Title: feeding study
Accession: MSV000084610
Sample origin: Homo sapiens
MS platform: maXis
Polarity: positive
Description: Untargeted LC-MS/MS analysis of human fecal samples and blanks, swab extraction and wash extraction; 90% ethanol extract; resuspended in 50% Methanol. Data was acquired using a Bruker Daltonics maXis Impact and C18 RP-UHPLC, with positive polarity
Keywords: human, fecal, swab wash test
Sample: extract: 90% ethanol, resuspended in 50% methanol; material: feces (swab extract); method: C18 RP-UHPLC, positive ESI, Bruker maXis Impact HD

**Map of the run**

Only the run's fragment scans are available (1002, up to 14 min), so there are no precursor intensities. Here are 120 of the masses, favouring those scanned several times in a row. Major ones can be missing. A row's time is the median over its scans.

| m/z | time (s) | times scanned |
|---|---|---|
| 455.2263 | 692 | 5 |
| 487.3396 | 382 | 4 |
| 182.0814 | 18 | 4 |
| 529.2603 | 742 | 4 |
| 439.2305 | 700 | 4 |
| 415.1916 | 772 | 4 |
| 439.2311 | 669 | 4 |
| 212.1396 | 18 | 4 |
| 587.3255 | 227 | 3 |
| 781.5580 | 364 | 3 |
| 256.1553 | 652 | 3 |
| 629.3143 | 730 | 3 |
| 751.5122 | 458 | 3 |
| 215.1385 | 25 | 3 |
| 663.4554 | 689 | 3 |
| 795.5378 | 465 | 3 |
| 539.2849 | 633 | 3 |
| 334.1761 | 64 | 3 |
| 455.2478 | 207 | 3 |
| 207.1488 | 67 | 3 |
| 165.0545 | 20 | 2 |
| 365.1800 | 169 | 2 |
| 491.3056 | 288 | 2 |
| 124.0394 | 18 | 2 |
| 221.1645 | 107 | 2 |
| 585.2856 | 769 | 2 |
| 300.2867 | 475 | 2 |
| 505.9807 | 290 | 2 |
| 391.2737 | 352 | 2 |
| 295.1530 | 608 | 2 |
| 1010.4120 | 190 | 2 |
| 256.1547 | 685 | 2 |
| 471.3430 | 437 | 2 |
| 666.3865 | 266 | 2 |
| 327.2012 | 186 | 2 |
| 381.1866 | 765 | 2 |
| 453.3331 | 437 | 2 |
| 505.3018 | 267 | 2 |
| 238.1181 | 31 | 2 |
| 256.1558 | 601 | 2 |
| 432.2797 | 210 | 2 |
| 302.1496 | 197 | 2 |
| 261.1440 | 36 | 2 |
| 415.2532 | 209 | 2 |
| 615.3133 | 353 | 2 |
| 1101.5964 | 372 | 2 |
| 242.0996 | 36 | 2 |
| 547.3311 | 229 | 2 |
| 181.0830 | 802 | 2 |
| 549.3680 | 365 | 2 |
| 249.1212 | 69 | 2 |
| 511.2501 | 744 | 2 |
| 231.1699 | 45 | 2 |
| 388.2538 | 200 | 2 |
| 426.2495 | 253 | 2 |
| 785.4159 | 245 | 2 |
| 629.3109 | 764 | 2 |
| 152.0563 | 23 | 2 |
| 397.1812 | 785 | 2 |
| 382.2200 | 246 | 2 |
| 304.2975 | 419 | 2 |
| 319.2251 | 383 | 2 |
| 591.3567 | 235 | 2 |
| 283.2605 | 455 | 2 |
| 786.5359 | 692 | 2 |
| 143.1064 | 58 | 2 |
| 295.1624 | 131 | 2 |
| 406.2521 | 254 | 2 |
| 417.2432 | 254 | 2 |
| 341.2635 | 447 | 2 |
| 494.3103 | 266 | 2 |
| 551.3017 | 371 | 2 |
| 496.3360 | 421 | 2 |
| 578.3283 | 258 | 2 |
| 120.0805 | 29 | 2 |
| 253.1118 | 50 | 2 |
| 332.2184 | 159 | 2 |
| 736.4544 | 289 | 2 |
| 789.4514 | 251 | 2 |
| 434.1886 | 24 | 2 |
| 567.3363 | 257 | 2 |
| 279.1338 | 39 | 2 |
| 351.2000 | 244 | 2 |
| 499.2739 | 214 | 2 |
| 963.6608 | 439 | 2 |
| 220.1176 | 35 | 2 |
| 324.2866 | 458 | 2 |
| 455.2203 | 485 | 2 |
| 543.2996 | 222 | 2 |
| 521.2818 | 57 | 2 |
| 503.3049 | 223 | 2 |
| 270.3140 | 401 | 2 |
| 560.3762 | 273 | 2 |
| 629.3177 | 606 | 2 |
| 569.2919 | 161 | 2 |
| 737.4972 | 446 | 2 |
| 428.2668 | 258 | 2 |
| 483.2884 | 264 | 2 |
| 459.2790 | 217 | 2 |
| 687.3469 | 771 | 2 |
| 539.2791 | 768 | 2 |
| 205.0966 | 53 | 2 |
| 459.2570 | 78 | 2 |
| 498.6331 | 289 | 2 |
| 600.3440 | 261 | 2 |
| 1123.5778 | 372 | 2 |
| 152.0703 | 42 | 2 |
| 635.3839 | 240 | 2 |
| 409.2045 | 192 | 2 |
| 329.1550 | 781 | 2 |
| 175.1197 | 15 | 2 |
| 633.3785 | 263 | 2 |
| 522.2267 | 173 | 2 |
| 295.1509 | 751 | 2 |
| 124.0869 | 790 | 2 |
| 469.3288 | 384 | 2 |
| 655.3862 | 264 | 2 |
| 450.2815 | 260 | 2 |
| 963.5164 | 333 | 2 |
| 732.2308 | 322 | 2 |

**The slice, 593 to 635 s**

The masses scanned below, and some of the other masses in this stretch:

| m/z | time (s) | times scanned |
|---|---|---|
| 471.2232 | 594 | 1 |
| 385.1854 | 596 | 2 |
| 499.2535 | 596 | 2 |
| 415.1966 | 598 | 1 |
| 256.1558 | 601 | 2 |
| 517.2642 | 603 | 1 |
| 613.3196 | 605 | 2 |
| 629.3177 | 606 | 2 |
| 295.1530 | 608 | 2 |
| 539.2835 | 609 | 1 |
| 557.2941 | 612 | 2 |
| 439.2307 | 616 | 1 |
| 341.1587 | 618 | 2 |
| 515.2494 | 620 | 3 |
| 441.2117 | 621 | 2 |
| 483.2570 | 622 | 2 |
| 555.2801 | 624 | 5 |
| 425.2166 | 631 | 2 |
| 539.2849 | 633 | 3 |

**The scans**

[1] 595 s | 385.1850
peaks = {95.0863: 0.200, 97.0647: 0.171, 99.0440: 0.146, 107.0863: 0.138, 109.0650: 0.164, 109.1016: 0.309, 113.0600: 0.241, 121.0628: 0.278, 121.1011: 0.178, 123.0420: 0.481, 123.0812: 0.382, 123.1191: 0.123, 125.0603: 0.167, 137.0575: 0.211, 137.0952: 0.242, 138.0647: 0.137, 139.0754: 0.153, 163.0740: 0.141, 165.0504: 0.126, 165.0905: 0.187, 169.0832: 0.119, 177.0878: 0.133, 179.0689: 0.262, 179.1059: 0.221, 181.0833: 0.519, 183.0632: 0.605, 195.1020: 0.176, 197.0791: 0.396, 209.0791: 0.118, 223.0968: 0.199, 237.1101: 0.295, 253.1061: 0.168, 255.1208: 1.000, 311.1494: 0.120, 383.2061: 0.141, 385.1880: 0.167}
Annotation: Ranked ion formulas (unconfirmed): C19H29O8+, score 0.64; C20H25N4O4+, score 0.22. If right, neutral C19H28O8, [M+H]+. If C19H29O8+: fragments: 311.1494 C16H23O6+, 255.1208 C13H19O5+, 253.1061 C13H17O5+, 237.1101 C13H17O4+, 223.0968 C12H15O4+, 209.0791 C11H13O4+, 197.0791 C10H13O4+, 195.1020 C11H15O3+, 183.0632 C9H11O4+, 181.0833 C10H13O3+, 179.1059 C11H15O2+, 179.0689 C10H11O3+, 165.0905 C10H13O2+, 163.0740 C10H11O2+, 139.0754 C8H11O2+, 137.0952 C9H13O+, 137.0575 C8H9O2+, 125.0603 C7H9O2+, 123.0812 C8H11O+, 123.0420 C7H7O2+, 121.1011 C9H13+, 121.0628 C8H9O+, 113.0600 C6H9O2+, 109.1016 C8H13+, 109.0650 C7H9O+, 107.0863 C8H11+, 99.0440 C5H7O2+, 97.0647 C6H9O+, 95.0863 C7H11+. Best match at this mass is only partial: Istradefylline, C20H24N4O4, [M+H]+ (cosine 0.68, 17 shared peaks).

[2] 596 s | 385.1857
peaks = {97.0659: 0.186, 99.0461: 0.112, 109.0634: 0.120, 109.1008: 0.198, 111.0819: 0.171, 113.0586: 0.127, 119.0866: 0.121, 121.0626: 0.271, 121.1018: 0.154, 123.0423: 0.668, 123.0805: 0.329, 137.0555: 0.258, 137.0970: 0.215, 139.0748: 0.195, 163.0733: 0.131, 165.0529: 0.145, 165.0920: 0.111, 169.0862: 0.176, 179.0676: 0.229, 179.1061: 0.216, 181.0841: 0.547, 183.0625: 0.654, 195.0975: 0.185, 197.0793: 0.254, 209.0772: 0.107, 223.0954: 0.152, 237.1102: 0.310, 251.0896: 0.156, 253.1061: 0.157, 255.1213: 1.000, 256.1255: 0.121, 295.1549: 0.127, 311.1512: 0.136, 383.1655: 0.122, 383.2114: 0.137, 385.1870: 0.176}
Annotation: Fragments with one fitting formula: 137.0970 C9H13O+, 121.1018 C9H13+, 97.0659 C6H9O+. Ranked ion formulas (unconfirmed): C20H25N4O4+, score 0.27. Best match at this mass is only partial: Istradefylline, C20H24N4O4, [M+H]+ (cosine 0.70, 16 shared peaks).

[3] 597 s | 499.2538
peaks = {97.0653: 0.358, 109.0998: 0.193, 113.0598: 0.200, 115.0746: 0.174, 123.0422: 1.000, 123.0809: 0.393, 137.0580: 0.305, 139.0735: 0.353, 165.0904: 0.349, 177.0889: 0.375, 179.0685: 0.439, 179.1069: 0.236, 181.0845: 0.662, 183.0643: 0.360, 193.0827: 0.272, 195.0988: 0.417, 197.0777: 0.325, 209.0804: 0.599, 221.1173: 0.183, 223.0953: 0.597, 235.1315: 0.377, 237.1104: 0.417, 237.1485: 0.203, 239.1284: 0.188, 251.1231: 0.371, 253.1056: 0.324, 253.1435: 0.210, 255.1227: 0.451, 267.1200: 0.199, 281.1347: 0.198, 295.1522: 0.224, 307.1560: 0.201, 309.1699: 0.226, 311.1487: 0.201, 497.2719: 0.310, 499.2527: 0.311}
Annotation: Not annotated.

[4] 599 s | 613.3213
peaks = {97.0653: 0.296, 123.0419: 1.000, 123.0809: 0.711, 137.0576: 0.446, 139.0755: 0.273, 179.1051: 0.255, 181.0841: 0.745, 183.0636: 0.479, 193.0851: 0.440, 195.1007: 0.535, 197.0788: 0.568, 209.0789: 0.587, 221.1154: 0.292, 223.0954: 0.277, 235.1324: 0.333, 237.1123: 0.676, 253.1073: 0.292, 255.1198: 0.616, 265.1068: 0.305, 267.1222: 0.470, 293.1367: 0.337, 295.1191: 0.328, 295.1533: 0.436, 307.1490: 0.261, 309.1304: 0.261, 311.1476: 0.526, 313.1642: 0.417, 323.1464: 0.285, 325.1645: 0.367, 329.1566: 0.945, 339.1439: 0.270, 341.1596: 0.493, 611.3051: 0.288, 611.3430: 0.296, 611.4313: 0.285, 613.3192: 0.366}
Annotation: Ranked ion formulas (unconfirmed): C31H49O12+, score 0.18.

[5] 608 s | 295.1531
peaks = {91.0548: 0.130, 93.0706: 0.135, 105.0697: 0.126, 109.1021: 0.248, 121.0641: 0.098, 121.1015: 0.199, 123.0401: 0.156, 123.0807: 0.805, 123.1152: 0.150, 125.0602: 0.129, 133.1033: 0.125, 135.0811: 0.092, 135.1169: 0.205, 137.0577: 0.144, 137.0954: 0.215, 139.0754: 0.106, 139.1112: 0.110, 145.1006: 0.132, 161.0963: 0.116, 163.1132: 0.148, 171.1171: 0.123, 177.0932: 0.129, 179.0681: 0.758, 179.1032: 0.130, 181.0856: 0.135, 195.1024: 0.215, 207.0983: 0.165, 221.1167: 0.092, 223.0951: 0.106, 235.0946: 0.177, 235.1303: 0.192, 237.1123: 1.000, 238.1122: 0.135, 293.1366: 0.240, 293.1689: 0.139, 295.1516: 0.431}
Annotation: Ion formula probably C14H24NaO5+. This scan alone may not settle the call.
Assigned peaks: 295.1516 C14H24NaO5+ precursor; 235.1303 C12H20NaO3+ (C2H4O2 lost); 235.0946 C11H16NaO4+ (C3H8O lost); 221.1167 C13H17O3+; 207.0983 C10H16NaO3+ (C4H8O2 lost); 195.1024 C11H15O3+; 181.0856 C10H13O3+; 179.1032 C9H16NaO2+ (C5H8O3 lost); 179.0681 C8H12NaO3+ (C6H12O2 lost); 171.1171 C13H15+; 161.0963 C11H13O+; 145.1006 C11H13+; 139.1112 C9H15O+ (C5H9NaO4 lost); 139.0754 C8H11O2+ (C6H13NaO3 lost); 137.0954 C9H13O+ (C5H11NaO4 lost); 135.1169 C10H15+ (C4H9NaO5 lost); 135.0811 C9H11O+; 125.0602 C7H9O2+ (C7H15NaO3 lost); 123.0807 C8H11O+ (C6H13NaO4 lost); 123.0401 C5H8NaO2+ (C9H16O3 lost); 121.1015 C9H13+ (C5H11NaO5 lost); 121.0641 C8H9O+; 109.1021 C8H13+ (C6H11NaO5 lost); 105.0697 C8H9+; 93.0706 C7H9+; 91.0548 C7H7+

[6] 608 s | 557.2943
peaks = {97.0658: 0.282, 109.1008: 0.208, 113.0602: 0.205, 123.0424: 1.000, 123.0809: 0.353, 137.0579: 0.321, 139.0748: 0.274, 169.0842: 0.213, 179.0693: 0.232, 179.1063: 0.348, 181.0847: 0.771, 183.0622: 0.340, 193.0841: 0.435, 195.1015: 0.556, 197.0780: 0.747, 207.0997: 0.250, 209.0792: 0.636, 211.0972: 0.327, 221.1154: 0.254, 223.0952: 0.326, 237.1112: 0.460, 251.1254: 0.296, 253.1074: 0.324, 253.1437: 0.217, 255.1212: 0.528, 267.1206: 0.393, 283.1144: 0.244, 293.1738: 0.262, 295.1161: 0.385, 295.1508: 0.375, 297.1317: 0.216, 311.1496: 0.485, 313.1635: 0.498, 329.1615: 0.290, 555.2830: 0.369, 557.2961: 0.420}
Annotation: Ranked ion formulas (unconfirmed): C28H45O11+, score 0.28.

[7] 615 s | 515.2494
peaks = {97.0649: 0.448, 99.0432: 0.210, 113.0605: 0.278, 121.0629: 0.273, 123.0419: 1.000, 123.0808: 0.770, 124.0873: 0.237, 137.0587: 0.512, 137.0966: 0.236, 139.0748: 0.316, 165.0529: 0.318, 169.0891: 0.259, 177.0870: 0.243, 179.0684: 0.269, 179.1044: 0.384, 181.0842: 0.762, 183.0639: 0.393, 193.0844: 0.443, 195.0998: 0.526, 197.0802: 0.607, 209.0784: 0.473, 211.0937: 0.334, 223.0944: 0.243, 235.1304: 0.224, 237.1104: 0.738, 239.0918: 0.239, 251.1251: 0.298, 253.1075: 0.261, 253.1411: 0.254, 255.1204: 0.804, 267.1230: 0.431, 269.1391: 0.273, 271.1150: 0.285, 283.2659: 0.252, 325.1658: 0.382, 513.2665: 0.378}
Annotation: Ranked ion formulas (unconfirmed): C25H39O11+, score 0.14.

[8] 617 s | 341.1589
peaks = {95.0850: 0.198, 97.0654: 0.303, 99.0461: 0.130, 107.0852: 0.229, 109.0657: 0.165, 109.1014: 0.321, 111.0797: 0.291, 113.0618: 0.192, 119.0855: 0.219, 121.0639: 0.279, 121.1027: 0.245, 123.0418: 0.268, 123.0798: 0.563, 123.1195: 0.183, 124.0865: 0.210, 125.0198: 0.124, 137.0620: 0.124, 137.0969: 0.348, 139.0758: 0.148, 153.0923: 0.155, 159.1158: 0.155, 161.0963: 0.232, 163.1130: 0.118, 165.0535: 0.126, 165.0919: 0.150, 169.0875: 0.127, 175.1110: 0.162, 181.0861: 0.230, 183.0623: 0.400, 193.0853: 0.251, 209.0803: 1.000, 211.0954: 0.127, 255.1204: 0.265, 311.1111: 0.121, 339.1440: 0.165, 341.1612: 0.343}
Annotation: Ion formula probably C17H25O7+. This scan alone may not settle the call.
Assigned peaks: 341.1612 C17H25O7+ precursor; 311.1111 C15H19O7+ (C2H6 lost); 255.1204 C13H19O5+ (C4H6O2 lost); 211.0954 C11H15O4+ (C6H10O3 lost); 209.0803 C11H13O4+ (C6H12O3 lost); 193.0853 C11H13O3+ (C6H12O4 lost); 181.0861 C10H13O3+ (C7H12O4 lost); 175.1110 C12H15O+ (C5H10O6 lost); 165.0919 C10H13O2+ (C7H12O5 lost); 165.0535 C9H9O3+ (C8H16O4 lost); 161.0963 C11H13O+ (C6H12O6 lost); 159.1158 C12H15+ (C5H10O7 lost); 139.0758 C8H11O2+; 137.0969 C9H13O+; 123.0798 C8H11O+; 121.0639 C8H9O+; 119.0855 C9H11+; 111.0797 C7H11O+; 109.1014 C8H13+; 109.0657 C7H9O+; 107.0852 C8H11+; 97.0654 C6H9O+; 95.0850 C7H11+

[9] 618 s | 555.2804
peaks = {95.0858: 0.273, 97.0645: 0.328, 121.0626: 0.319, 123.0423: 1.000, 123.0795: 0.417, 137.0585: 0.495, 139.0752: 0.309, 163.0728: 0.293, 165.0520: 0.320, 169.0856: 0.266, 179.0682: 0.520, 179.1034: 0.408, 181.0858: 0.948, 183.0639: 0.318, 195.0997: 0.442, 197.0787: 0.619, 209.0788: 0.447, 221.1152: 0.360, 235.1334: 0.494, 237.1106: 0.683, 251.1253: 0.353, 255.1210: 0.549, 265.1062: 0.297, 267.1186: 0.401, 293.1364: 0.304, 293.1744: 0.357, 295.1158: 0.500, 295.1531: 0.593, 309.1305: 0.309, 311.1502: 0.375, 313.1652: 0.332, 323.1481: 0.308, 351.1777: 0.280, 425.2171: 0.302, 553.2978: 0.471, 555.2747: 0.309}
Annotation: Fragments with one fitting formula: 95.0858 C7H11+. Ranked ion formulas (unconfirmed): C28H43O11+, score 0.18.

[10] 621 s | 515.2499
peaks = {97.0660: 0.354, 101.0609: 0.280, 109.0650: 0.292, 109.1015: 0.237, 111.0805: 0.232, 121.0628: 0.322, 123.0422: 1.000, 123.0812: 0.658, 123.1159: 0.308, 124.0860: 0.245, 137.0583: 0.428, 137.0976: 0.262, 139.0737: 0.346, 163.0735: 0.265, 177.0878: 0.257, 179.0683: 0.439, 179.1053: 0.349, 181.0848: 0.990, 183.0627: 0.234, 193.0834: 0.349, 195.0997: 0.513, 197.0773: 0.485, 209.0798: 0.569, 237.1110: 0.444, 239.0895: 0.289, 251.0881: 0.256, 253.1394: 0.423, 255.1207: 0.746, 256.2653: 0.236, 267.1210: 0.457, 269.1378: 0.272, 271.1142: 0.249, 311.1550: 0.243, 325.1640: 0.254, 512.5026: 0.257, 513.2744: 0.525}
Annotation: Ion formula probably C21H35N6O9+. The call may need more than this one scan.
Assigned peaks: 311.1550 C10H23N4O7+; 181.0848 C10H13O3+; 123.1159 C9H15+; 123.0812 C8H11O+; 111.0805 C7H11O+; 109.1015 C8H13+; 109.0650 C7H9O+; 101.0609 C5H9O2+; 97.0660 C6H9O+

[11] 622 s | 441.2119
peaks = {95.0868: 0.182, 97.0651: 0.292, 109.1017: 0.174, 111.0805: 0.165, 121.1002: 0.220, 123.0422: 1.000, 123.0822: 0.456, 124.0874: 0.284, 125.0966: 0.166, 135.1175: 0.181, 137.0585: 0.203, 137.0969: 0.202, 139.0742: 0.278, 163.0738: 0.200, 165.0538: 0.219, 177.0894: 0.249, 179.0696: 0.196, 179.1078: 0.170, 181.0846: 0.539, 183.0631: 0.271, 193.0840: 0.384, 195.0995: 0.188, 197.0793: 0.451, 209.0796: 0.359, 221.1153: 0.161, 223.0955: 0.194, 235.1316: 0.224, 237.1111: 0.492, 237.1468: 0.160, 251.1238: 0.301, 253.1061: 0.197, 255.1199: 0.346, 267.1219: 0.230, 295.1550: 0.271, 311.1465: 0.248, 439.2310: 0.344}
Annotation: Ion formula probably C20H34NaO9+. This scan alone may not settle the call.
Assigned peaks: 295.1550 C16H23O5+; 251.1238 C12H20NaO4+ (C8H14O5 lost); 179.1078 C11H15O2+; 179.0696 C10H11O3+; 165.0538 C9H9O3+; 137.0969 C9H13O+; 135.1175 C10H15+; 125.0966 C8H13O+; 121.1002 C9H13+; 111.0805 C7H11O+; 109.1017 C8H13+; 97.0651 C6H9O+; 95.0868 C7H11+

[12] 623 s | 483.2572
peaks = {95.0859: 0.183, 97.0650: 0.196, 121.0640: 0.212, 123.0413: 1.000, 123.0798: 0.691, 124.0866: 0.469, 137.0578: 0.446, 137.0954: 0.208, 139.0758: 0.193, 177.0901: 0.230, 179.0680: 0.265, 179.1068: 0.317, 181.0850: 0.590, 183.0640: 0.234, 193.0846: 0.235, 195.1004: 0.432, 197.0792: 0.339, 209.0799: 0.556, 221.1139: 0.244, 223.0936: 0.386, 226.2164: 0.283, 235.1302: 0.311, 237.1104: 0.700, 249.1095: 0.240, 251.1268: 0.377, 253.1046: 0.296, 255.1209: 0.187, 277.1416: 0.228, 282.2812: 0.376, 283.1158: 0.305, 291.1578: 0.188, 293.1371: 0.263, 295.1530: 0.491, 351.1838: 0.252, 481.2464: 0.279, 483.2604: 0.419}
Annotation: Fragments with one fitting formula: 95.0859 C7H11+.

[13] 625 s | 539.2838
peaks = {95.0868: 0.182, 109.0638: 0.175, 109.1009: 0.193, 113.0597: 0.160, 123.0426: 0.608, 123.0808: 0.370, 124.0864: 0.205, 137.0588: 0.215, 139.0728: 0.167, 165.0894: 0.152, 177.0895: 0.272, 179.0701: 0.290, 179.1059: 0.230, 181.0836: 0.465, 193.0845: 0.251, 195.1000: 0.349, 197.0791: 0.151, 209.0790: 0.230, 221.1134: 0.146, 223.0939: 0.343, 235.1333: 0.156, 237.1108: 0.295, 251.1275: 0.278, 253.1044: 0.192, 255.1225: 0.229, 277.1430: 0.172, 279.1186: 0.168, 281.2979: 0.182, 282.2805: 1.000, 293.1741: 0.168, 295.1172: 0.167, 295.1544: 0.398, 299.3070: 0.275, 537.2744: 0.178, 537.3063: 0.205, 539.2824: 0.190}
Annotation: Fragments with one fitting formula: 95.0868 C7H11+.

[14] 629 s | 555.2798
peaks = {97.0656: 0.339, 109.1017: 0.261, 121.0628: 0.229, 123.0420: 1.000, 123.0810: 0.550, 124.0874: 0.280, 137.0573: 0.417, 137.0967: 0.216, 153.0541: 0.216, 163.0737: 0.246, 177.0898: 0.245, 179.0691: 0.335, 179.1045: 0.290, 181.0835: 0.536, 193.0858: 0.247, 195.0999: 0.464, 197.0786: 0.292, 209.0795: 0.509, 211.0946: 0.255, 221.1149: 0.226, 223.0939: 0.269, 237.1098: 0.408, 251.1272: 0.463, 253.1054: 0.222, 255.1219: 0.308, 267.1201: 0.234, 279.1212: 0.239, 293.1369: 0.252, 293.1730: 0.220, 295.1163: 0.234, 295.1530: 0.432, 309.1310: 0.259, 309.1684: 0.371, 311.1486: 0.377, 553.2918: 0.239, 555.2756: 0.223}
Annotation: Fragments with one fitting formula: 109.1017 C8H13+. Ranked ion formulas (unconfirmed): C28H43O11+, score 0.40.

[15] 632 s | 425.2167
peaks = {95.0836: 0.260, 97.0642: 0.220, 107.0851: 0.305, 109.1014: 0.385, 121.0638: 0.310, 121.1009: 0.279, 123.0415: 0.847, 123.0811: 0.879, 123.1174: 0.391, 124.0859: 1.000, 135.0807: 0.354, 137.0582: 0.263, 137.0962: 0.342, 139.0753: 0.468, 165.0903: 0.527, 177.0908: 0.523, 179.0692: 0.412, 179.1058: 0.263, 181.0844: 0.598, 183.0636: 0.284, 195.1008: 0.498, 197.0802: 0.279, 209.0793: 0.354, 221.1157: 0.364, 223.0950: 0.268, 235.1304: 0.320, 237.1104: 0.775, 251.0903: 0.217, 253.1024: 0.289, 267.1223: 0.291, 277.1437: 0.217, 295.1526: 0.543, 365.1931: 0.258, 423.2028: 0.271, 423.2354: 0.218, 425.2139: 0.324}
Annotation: C20H34NaO8+; most likely C20H34O8 as [M+Na]+. No structure assigned. This scan alone may not settle the call.
Assigned peaks: 425.2139 C20H34NaO8+ precursor; 365.1931 C18H30NaO6+ (C2H4O2 lost); 253.1024 C11H18NaO5+ (C9H16O3 lost); 251.0903 C11H16NaO5+ (C9H18O3 lost); 197.0802 C10H13O4+; 195.1008 C11H15O3+; 179.1058 C11H15O2+; 177.0908 C11H13O2+; 165.0903 C10H13O2+; 139.0753 C8H11O2+; 137.0962 C9H13O+; 135.0807 C9H11O+; 123.1174 C9H15+; 123.0811 C8H11O+; 123.0415 C5H8NaO2+; 121.1009 C9H13+; 121.0638 C8H9O+; 109.1014 C8H13+; 107.0851 C8H11+; 97.0642 C6H9O+

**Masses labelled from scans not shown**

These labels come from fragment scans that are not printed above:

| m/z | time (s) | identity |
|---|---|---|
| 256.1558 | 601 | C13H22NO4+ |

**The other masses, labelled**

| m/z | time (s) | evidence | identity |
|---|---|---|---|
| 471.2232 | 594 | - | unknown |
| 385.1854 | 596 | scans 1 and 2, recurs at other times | unknown (perhaps background, or a peak's tail) |
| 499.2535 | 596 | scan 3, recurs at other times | unknown (perhaps background, or a peak's tail) |
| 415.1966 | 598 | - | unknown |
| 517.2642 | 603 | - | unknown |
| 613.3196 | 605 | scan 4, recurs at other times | unknown (perhaps background, or a peak's tail) |
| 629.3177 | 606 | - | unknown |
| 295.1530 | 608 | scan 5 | tentatively C14H24NaO5+ |
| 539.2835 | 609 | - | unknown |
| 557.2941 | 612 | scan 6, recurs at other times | unknown (perhaps background, or a peak's tail) |
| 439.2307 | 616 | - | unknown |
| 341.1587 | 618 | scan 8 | tentatively C17H25O7+ |
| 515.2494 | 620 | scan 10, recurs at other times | tentatively C21H35N6O9+ (perhaps background, or a peak's tail) |
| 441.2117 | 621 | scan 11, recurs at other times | tentatively C20H34NaO9+ (perhaps background, or a peak's tail) |
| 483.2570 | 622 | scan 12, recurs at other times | unknown (perhaps background, or a peak's tail) |
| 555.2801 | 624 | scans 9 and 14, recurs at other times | unknown (perhaps background, or a peak's tail) |
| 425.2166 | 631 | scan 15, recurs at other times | probably C20H34O8 [M+Na]+ (perhaps background, or a peak's tail) |
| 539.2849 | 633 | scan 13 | unknown |